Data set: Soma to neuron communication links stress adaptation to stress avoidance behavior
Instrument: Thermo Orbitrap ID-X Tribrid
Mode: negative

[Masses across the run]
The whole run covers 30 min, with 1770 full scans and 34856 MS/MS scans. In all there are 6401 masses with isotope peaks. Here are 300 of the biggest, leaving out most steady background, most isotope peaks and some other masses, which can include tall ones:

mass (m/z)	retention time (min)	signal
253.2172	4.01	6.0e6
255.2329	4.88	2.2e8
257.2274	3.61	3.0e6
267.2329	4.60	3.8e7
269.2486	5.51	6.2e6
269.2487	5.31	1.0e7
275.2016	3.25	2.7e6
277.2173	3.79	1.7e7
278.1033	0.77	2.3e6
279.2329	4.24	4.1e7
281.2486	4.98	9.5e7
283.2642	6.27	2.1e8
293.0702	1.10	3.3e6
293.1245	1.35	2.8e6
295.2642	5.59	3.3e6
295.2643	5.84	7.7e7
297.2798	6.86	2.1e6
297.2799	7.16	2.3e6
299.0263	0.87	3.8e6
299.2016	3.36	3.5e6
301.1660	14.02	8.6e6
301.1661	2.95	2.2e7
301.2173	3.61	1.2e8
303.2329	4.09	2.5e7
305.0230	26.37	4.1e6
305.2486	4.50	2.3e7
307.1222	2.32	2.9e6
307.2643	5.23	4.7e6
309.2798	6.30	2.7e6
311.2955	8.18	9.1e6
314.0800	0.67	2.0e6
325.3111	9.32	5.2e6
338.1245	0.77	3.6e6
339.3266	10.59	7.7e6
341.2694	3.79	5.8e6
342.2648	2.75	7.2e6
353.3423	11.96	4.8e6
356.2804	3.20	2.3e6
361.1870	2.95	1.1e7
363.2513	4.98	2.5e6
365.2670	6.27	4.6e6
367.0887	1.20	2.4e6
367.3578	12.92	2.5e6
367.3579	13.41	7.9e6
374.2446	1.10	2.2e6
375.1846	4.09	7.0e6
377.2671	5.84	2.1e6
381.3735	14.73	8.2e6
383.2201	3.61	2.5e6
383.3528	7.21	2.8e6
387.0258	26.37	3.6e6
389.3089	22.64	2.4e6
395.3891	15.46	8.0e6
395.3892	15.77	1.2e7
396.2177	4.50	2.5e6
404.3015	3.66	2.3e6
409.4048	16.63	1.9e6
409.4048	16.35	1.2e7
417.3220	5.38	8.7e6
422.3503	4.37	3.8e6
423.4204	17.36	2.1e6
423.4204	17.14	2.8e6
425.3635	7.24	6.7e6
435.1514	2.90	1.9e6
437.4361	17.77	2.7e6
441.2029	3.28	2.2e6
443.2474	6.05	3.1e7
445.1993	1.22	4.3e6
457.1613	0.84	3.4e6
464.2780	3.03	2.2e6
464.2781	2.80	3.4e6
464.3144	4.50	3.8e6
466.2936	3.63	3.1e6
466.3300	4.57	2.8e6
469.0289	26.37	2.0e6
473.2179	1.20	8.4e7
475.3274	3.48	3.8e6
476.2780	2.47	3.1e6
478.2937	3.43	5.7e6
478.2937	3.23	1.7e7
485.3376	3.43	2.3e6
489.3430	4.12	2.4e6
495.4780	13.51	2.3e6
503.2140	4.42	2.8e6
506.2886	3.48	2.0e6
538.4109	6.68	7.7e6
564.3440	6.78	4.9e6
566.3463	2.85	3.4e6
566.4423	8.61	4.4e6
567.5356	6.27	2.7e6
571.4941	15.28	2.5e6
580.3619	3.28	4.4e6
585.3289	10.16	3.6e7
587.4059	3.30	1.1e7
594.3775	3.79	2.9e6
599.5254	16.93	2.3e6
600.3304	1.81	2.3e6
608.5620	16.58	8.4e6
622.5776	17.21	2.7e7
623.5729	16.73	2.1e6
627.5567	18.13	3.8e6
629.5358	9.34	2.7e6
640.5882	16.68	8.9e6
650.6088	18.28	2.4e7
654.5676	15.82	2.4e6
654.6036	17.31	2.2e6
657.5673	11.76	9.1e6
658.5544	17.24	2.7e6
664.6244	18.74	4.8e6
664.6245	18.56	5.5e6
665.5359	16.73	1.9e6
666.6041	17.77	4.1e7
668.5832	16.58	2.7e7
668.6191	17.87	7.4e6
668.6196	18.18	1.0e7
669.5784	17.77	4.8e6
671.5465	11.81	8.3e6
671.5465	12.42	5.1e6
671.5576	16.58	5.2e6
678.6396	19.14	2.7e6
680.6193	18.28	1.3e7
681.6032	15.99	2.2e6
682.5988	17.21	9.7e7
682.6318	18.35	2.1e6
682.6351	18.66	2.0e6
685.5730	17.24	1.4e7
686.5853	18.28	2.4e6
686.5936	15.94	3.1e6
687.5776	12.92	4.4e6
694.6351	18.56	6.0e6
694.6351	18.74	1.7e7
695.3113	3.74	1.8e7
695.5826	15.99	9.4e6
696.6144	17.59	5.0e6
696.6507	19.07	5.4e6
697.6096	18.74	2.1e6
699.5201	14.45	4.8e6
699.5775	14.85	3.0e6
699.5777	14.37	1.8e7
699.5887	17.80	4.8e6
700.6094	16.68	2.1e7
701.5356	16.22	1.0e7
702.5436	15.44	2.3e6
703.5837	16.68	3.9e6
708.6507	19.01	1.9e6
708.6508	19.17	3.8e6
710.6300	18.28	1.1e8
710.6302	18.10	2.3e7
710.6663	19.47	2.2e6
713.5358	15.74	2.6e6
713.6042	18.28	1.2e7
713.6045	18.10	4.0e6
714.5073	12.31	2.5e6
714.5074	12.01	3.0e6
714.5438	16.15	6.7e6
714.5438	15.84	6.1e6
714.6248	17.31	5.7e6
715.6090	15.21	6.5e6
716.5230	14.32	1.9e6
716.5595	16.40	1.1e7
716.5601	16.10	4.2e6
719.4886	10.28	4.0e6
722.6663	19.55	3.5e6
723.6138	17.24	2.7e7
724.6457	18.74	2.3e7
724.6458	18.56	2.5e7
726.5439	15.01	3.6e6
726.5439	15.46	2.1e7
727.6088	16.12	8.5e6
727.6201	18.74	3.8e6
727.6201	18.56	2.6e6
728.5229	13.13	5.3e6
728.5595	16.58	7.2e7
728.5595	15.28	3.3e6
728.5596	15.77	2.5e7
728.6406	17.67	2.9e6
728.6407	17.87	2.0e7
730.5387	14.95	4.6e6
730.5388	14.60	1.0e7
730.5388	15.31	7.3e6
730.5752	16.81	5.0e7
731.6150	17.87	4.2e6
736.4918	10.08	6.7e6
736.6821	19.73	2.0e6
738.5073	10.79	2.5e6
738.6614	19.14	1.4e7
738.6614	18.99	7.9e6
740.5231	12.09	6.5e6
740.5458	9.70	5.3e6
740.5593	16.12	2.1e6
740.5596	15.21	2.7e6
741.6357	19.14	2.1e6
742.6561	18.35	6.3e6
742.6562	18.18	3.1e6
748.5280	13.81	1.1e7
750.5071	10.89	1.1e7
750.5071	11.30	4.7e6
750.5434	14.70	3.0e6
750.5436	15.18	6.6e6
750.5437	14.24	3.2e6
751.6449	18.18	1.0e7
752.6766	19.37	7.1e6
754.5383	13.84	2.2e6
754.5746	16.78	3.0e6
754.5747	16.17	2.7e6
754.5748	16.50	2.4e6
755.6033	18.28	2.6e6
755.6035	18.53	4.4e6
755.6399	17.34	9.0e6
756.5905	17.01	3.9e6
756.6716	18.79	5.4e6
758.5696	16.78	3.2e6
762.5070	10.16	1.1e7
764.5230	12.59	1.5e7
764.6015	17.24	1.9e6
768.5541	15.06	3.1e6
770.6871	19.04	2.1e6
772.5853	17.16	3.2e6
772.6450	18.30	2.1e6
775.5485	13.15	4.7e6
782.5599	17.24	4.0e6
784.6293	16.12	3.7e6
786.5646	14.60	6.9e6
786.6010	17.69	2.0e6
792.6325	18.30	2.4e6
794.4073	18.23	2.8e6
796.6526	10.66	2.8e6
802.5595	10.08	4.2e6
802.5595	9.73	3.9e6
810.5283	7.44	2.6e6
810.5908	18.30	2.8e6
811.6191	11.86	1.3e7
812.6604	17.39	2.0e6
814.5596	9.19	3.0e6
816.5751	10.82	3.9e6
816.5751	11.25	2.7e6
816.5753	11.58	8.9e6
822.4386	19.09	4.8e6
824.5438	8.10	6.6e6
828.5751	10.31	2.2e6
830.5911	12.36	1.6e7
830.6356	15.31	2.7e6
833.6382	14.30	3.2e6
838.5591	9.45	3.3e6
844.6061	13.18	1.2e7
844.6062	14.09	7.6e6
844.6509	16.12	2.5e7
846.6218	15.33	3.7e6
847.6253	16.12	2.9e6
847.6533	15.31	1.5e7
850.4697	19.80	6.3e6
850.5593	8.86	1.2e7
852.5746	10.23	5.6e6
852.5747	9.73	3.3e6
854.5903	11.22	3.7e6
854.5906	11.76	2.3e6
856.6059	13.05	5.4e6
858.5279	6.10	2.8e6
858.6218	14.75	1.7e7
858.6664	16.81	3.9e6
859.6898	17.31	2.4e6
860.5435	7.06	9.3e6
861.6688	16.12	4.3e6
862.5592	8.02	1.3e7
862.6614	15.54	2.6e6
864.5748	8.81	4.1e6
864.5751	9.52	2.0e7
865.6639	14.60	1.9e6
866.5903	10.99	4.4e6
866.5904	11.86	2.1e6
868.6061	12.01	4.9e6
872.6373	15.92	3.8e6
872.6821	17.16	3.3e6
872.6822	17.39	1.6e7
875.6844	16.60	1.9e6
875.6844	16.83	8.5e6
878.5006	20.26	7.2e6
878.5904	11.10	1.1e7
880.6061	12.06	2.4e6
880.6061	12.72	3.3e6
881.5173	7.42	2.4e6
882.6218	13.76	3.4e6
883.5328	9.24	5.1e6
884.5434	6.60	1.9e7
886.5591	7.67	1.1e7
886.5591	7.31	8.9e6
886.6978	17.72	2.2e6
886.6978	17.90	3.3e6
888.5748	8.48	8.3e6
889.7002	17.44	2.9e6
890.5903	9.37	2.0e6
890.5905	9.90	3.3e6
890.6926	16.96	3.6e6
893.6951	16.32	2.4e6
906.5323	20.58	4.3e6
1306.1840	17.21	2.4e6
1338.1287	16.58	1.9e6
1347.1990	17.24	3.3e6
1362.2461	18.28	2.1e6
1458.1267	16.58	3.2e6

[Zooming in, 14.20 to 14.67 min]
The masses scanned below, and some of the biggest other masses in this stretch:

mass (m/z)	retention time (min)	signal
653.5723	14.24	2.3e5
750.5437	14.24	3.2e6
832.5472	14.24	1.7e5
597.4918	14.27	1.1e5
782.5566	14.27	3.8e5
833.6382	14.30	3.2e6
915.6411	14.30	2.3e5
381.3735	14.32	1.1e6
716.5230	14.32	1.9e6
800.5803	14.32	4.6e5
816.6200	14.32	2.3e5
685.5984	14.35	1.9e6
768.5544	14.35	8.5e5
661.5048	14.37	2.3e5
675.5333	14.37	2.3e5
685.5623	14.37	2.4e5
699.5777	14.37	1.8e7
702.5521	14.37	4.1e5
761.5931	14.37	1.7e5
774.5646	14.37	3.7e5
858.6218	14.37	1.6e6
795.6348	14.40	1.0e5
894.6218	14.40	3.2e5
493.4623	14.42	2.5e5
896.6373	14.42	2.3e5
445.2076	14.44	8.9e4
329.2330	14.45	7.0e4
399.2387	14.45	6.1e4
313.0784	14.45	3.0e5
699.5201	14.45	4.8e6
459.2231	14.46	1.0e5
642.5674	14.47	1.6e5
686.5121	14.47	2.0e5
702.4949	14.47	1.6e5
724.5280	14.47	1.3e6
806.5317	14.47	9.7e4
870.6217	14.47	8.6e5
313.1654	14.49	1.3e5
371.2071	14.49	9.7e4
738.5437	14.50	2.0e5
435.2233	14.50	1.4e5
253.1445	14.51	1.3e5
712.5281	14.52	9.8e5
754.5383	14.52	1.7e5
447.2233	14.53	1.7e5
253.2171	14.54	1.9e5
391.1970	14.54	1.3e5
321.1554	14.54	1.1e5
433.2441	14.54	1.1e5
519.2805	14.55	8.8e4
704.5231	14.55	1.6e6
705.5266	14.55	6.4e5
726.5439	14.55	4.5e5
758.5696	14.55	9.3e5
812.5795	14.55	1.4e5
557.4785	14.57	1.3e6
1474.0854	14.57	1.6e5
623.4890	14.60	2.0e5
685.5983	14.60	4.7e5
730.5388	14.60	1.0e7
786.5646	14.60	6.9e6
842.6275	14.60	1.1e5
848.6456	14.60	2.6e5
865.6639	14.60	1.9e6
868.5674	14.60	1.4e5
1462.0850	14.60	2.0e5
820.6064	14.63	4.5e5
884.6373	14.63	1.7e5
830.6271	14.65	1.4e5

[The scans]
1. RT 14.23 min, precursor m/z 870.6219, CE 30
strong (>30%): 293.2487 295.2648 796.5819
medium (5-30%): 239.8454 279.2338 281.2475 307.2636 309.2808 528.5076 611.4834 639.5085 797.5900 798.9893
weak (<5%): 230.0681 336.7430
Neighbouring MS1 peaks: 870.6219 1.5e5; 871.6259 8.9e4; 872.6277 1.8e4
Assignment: Level 3: PC 38:3 | C46H86NO8P | [M+CH3COO]-.
Annotated peaks:
  279.2338 C18H31O2-
  293.2487 C19H33O2-
  295.2648 C19H35O2-
  307.2636 C20H35O2-
  309.2808 C20H37O2-

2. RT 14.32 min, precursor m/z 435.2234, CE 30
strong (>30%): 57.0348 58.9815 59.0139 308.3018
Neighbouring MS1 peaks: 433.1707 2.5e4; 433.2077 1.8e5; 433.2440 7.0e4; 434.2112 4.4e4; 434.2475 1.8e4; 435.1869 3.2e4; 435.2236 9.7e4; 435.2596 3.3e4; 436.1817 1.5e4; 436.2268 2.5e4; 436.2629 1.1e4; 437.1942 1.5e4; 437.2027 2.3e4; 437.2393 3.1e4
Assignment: Tentative composition C20H35O10-. This scan alone may not settle the call. Confidence 0.73.
Annotated peaks:
  57.0348 C3H5O-
  59.0139 C2H3O2-

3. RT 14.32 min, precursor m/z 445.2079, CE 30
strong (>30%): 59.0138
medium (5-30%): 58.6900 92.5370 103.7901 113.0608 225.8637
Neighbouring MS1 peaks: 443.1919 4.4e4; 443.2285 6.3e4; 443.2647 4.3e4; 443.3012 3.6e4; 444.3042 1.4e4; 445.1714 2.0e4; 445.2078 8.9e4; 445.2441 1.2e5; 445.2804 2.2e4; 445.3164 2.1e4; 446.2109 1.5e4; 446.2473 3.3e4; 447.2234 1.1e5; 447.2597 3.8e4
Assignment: Tentative composition C21H33O10-. This scan alone may not settle the call. Confidence 0.81. The spectrum may be mixed.
Annotated peaks:
  59.0138 C2H3O2-
  113.0608 C6H9O2-

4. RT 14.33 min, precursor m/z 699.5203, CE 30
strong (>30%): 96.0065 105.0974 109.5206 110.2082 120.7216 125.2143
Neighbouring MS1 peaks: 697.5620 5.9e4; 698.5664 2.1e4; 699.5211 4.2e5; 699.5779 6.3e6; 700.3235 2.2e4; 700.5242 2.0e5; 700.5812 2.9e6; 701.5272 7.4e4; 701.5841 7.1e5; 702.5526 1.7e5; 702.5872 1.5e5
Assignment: Tentative composition C43H71O7-. This scan alone may not settle the call. Much of the strong signal is not assigned to this ion. The spectrum may be mixed.

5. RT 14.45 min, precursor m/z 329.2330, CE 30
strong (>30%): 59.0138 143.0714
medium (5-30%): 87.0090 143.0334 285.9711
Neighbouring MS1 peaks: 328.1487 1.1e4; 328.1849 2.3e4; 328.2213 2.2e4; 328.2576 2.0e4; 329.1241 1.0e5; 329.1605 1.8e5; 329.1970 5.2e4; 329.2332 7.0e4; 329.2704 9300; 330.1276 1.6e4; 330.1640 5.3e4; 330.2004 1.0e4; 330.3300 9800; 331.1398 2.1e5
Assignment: Tentative composition C18H33O5-. Confidence 0.57. The spectrum may be mixed.
Annotated peaks:
  59.0138 C2H3O2-
  87.0090 C3H3O3-
  143.0714 C7H11O3- loss of C11H22O2

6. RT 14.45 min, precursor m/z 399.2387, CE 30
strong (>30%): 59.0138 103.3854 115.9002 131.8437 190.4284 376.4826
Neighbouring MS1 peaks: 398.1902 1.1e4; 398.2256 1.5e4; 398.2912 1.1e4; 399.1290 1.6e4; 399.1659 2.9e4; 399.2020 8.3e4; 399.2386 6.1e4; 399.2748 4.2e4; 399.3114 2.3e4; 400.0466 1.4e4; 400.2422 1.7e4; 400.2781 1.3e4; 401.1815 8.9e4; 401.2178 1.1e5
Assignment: Tentative composition C21H35O7-. Much of the strong signal is not assigned to this ion. The spectrum may be mixed.

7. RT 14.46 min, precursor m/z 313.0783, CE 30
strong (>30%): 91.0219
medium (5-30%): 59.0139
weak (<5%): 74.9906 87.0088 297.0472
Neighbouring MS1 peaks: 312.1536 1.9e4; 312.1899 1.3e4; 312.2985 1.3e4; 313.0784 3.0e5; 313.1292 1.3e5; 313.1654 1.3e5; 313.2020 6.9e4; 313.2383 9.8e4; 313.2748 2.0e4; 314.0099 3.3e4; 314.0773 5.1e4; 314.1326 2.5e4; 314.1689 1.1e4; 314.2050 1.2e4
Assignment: Ranked ion formulas (unconfirmed): C11H21O6S2- 0.53. The first would be C11H22O6S2 as [M-H]-. Assuming C11H21O6S2-: fragment formulas: 297.0472 C10H17O6S2-, 91.0219 C3H7OS-, 59.0139 C2H3O2-. The spectrum may be mixed.

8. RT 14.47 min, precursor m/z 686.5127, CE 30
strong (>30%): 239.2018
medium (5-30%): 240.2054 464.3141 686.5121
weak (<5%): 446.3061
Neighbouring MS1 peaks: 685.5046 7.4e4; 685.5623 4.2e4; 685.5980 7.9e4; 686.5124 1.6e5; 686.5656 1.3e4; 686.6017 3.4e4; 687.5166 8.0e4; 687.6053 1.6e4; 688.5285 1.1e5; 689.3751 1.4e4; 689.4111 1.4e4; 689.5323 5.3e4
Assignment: Likely formula C38H74NO7P ([M-H]-, ion C38H73NO7P-). Confidence 0.96. Likely class: Glycerophospholipids.
Annotated peaks:
  239.2018 C15H27O2-
  464.3141 C23H47NO6P-
  686.5121 C38H73NO7P- precursor

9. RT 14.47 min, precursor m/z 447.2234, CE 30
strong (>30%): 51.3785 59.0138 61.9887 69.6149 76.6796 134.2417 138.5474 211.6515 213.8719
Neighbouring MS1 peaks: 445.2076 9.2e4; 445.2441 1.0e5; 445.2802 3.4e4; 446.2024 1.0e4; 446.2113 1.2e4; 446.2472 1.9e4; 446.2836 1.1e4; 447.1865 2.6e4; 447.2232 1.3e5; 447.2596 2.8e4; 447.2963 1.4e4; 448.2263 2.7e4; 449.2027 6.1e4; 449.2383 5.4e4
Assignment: Composition C21H35O10-; not identified further. This scan alone may not settle the call. Much of the strong signal is not assigned to this ion.

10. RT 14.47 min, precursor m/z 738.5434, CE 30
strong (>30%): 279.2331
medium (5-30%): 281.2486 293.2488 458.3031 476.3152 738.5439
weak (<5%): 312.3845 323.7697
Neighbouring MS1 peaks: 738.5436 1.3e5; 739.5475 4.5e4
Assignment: Tentative composition C42H77NO7P-.
Annotated peaks:
  279.2331 C18H31O2-
  281.2486 C18H33O2-
  293.2488 C19H33O2-
  458.3031 C24H45NO5P-
  476.3152 C24H47NO6P-
  738.5439 C42H77NO7P- precursor

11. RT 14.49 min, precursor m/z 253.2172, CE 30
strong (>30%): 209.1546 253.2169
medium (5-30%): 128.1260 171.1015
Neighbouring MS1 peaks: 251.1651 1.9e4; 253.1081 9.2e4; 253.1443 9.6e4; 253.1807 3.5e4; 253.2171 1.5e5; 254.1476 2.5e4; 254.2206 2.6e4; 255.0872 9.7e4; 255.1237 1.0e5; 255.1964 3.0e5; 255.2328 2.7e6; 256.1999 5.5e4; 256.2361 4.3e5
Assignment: Composition C16H29O2-; not identified further. May be an in-source fragment. Confidence 1.00.
Annotated peaks:
  209.1546 C13H21O2- loss of C3H8
  253.2169 C16H29O2- precursor

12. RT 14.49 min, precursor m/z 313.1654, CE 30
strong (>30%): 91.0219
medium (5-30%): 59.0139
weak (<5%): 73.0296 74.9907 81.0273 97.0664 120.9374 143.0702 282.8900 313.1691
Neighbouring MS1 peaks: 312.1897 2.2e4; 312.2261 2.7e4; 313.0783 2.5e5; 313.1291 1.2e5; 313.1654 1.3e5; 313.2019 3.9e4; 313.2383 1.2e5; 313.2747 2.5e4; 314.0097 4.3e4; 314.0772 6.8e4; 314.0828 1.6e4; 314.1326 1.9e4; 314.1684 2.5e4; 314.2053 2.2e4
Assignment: Tentative composition C16H25O6-. This scan alone may not settle the call. Much of the strong signal is not assigned to this ion. The spectrum may be mixed.

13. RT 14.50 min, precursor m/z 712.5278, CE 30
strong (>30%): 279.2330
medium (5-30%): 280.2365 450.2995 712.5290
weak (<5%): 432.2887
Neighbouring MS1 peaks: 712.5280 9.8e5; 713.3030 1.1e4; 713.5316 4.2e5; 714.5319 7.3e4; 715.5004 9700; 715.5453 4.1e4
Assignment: Likely formula C40H76NO7P ([M-H]-, ion C40H75NO7P-). Confidence 0.99. Likely class: Glycerophospholipids.
Annotated peaks:
  279.2330 C18H31O2-
  450.2995 C22H45NO6P-
  712.5290 C40H75NO7P- precursor

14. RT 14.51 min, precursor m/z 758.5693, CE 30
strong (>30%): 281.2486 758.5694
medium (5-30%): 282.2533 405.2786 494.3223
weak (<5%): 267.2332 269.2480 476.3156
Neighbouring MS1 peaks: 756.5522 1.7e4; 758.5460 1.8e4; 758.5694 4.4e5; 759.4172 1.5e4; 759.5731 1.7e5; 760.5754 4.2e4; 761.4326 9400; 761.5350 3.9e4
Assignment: Likely formula C42H82NO8P ([M-H]-, ion C42H81NO8P-). Confidence 0.98. Likely class: Glycerophospholipids.
Annotated peaks:
  269.2480 C17H33O2-
  281.2486 C18H33O2-
  405.2786 C21H42O5P-
  758.5694 C42H81NO8P- precursor

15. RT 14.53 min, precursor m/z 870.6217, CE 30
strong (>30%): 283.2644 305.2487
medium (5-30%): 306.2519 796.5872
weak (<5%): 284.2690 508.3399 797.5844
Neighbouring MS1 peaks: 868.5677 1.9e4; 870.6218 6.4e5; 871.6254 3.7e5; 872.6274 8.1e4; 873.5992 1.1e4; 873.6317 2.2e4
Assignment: Level 3: PC 18:0_20:3 | C46H86NO8P | [M+CH3COO]-.
Annotated peaks:
  283.2644 C18H35O2-
  305.2487 C20H33O2-
  508.3399 C25H51NO7P-
  796.5872 C45H83NO8P- loss of C3H6O2

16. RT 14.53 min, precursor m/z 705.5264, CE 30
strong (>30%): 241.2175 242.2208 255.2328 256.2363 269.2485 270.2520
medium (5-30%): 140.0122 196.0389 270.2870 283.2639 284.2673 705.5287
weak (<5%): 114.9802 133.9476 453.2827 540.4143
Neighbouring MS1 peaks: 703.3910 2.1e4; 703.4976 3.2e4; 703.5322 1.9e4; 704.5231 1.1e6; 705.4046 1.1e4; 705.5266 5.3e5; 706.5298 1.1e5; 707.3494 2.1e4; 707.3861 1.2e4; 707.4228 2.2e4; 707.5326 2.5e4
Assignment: Likely the lipid PE 33:0 (C38H76NO8P, [M-H]-). What was isolated is the M+1 isotope of that ion. Confidence 0.86.

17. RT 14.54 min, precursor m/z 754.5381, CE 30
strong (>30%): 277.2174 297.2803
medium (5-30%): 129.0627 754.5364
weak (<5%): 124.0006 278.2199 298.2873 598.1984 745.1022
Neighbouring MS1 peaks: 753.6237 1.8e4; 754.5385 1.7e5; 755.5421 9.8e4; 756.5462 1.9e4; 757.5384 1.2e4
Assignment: Likely formula C42H78NO8P ([M-H]-, ion C42H77NO8P-). Confidence 0.98. Likely class: Glycerophospholipids.
Annotated peaks:
  277.2174 C18H29O2-
  297.2803 C19H37O2-
  754.5364 C42H77NO8P- precursor

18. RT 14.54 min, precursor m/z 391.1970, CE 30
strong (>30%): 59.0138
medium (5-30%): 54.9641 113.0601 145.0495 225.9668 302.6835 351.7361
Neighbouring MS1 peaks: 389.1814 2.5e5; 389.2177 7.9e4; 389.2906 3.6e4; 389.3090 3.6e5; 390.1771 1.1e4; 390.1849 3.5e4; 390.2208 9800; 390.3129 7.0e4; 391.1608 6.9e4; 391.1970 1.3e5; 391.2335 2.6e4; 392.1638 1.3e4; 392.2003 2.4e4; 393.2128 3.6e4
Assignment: Tentative composition C18H31O9-. Confidence 0.65.
Annotated peaks:
  59.0138 C2H3O2-
  113.0601 C6H9O2-

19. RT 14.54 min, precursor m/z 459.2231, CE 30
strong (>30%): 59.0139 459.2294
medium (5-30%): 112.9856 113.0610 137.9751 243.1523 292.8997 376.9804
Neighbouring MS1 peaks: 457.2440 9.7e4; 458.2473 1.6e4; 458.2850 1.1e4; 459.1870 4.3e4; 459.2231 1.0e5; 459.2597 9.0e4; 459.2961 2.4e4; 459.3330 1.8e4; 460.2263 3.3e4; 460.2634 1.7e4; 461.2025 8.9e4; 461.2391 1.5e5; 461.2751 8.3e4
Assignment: Not annotated. The spectrum may be mixed.

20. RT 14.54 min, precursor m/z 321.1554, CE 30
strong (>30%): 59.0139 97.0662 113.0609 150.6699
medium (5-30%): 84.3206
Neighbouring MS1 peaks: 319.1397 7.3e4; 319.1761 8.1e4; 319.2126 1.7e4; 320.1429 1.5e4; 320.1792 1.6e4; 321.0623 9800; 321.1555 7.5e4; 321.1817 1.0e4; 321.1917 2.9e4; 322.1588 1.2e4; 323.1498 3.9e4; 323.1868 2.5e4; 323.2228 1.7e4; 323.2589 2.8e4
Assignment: Tentative composition C14H25O8-. Confidence 0.89.
Annotated peaks:
  59.0139 C2H3O2-
  97.0662 C6H9O-
  113.0609 C6H9O2-

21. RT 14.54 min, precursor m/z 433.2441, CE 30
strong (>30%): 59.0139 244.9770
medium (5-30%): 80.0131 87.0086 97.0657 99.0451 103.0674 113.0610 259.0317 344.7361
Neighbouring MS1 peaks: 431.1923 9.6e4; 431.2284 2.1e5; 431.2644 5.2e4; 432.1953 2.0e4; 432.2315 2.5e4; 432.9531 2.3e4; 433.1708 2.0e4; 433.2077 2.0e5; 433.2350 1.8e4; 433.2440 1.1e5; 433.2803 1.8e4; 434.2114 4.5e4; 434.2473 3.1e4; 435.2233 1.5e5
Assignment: Tentative composition C21H37O9-. Confidence 0.62. The spectrum may be mixed.
Annotated peaks:
  59.0139 C2H3O2-
  87.0086 C3H3O3-
  97.0657 C6H9O-
  99.0451 C5H7O2-
  113.0610 C6H9O2-

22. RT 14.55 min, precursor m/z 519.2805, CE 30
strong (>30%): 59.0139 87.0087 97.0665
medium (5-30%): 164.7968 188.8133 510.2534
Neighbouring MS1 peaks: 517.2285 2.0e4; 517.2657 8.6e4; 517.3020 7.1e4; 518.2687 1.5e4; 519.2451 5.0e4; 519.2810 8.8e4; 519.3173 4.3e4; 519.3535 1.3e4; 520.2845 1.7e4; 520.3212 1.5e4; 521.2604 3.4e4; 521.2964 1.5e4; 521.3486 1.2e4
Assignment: Tentative composition C25H43O11-. This ion alone may not settle the call. Confidence 0.83. The spectrum may be mixed.
Annotated peaks:
  59.0139 C2H3O2-
  87.0087 C3H3O3-
  97.0665 C6H9O-

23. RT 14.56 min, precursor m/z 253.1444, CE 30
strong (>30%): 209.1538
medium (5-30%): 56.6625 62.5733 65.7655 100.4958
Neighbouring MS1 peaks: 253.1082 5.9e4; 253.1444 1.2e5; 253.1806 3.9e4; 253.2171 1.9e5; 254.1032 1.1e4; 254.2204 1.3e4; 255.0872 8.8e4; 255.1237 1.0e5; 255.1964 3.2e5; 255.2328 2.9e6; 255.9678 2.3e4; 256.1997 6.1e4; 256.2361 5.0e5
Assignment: Likely formula C14H22O4 ([M-H]-, ion C14H21O4-). This scan alone may not settle the call. Confidence 0.80. The spectrum may be mixed.
Annotated peaks:
  209.1538 C13H21O2- loss of CO2
Ranked candidates for C14H22O4 [M-H]-:
  C=C1C(=O)OC(CCCCCCCC)C1C(=O)O, p=23%
  not listed, p=77%

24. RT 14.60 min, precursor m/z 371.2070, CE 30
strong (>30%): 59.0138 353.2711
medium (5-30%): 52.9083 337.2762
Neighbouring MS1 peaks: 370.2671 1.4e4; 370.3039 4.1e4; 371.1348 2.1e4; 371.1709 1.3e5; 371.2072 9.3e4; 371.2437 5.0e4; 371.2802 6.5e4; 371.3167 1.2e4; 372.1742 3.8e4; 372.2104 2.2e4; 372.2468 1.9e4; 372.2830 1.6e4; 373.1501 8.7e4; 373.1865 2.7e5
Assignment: Tentative composition C19H31O7-. Confidence 0.87. The spectrum may be mixed.
Annotated peaks:
  59.0138 C2H3O2-

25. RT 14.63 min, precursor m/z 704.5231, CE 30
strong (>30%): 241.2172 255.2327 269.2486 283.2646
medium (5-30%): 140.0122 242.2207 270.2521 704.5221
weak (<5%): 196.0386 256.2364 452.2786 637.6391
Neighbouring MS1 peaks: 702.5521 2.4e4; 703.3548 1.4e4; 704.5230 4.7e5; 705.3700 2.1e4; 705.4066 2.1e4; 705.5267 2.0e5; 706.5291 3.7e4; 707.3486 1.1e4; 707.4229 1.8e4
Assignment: Fragments are those of a phosphatidylethanolamine. Mass fits PE 33:0, C38H76NO8P, as [M-H]-.
Annotated peaks:
  140.0122 C2H7NO4P-
  196.0386 C5H11NO5P-
  241.2172 C15H29O2-
  255.2327 C16H31O2-
  269.2486 C17H33O2-
  283.2646 C18H35O2-
  704.5221 C38H75NO8P- precursor

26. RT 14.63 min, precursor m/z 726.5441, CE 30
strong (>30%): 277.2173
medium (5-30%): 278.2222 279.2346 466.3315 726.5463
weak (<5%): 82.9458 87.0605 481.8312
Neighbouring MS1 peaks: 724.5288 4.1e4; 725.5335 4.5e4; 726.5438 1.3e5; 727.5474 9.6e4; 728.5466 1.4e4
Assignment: Likely the lipid PE O-36:3 (C41H78NO7P, [M-H]-). Confidence 0.70.
Annotated peaks:
  277.2173 C18H29O2-
  466.3315 C23H49NO6P-
  726.5463 C41H77NO7P- precursor

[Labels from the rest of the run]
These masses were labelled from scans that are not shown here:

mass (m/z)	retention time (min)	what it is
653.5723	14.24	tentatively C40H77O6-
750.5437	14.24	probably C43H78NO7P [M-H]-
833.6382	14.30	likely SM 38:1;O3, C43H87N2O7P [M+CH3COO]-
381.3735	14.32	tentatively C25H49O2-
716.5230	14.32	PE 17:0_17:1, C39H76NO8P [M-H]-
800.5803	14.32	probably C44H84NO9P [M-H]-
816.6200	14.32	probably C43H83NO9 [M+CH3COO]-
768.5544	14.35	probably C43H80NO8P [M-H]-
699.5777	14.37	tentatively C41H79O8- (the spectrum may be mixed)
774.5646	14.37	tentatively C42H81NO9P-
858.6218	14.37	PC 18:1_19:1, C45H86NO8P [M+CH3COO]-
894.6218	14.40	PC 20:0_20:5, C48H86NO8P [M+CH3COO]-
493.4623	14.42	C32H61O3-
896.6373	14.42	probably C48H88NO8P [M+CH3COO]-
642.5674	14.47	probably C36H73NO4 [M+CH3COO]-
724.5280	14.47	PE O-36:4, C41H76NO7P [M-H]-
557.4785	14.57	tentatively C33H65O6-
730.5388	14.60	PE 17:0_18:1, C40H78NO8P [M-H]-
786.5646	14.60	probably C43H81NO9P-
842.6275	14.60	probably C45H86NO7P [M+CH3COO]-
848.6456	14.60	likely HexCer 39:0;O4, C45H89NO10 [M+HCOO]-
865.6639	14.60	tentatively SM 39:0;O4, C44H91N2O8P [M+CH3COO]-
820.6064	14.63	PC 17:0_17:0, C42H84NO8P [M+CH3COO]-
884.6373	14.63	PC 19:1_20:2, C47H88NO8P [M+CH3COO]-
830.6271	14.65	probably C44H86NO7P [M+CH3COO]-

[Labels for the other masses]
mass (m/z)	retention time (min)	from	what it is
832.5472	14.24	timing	probably [M-H+CH3COONa]- of the molecule that gives 750.5437 (C43H78NO7P)
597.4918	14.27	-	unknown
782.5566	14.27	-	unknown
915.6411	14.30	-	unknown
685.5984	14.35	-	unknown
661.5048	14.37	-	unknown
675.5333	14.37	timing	probably [M+Cl]- of the molecule that gives 699.5777 (tentatively C39H76O6)
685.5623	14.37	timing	probably [M+HCOO]- of the molecule that gives 699.5777 (tentatively C39H76O6)
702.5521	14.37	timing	probably [M+NO3]- of the molecule that gives 699.5777 (tentatively C39H76O6)
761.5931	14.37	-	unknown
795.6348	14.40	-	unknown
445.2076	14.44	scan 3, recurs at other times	tentatively C21H33O10- (the spectrum may be mixed) (perhaps background, or a peak's tail)
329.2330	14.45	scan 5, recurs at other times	tentatively C18H33O5- (the spectrum may be mixed) (perhaps background, or a peak's tail)
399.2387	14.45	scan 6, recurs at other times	tentatively C21H35O7- (the spectrum may be mixed) (perhaps background, or a peak's tail)
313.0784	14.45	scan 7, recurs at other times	unknown (perhaps background, or a peak's tail)
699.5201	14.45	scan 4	tentatively C43H71O7- (the spectrum may be mixed)
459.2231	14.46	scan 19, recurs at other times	unknown (perhaps background, or a peak's tail)
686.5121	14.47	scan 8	probably C38H74NO7P [M-H]-
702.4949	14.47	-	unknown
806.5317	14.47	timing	probably [M-H+CH3COONa]- of the molecule that gives 724.5280 (PE O-36:4)
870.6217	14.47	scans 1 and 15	PC 38:3, C46H86NO8P [M+CH3COO]-
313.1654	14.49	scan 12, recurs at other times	tentatively C16H25O6- (the spectrum may be mixed) (perhaps background, or a peak's tail)
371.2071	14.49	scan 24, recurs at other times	tentatively C19H31O7- (the spectrum may be mixed) (perhaps background, or a peak's tail)
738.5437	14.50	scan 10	tentatively C42H77NO7P-
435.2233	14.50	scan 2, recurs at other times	tentatively C20H35O10- (perhaps background, or a peak's tail)
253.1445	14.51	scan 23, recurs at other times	probably C14H22O4 [M-H]- (the spectrum may be mixed) (perhaps background, or a peak's tail)
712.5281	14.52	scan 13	probably C40H76NO7P [M-H]-
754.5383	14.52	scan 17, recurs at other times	probably C42H78NO8P [M-H]- (perhaps background, or a peak's tail)
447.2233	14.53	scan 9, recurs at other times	probably C21H35O10- (the spectrum may be mixed) (perhaps background, or a peak's tail)
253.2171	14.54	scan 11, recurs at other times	C16H29O2- (perhaps background, or a peak's tail)
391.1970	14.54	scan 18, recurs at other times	tentatively C18H31O9- (perhaps background, or a peak's tail)
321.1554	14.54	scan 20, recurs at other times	tentatively C14H25O8- (perhaps background, or a peak's tail)
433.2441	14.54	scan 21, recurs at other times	tentatively C21H37O9- (the spectrum may be mixed) (perhaps background, or a peak's tail)
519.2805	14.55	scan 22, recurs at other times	tentatively C25H43O11- (the spectrum may be mixed) (perhaps background, or a peak's tail)
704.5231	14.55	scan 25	PE 33:0, C38H76NO8P [M-H]-
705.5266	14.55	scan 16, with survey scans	probably an isotope peak of 704.5231
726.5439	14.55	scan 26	likely PE O-36:3, C41H78NO7P [M-H]-
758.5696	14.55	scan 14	probably C42H82NO8P [M-H]-
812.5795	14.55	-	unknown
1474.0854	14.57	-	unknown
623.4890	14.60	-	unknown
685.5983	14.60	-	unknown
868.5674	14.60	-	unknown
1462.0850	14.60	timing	probably [2M-H]- of the molecule that gives 730.5388 (PE 17:0_18:1)

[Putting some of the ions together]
- At 14.24 min, 2 masses probably come from one molecule, C43H78NO7P: 750.5437 [M-H]- and 832.5472 [M-H+CH3COONa]-.
- At 14.37 min, 4 masses probably come from one molecule, C39H76O6: 699.5777 [M+CH3COO]-, 685.5623 [M+HCOO]-, 675.5333 [M+Cl]- and 702.5521 [M+NO3]-.
- At 14.47 min, 2 masses probably come from one molecule, PE O-36:4 (C41H76NO7P): 724.5280 [M-H]- and 806.5317 [M-H+CH3COONa]-.
- At 14.60 min, 2 masses probably come from one molecule, PE 17:0_18:1 (C40H78NO8P): 730.5388 [M-H]- and 1462.0850 [2M-H]-.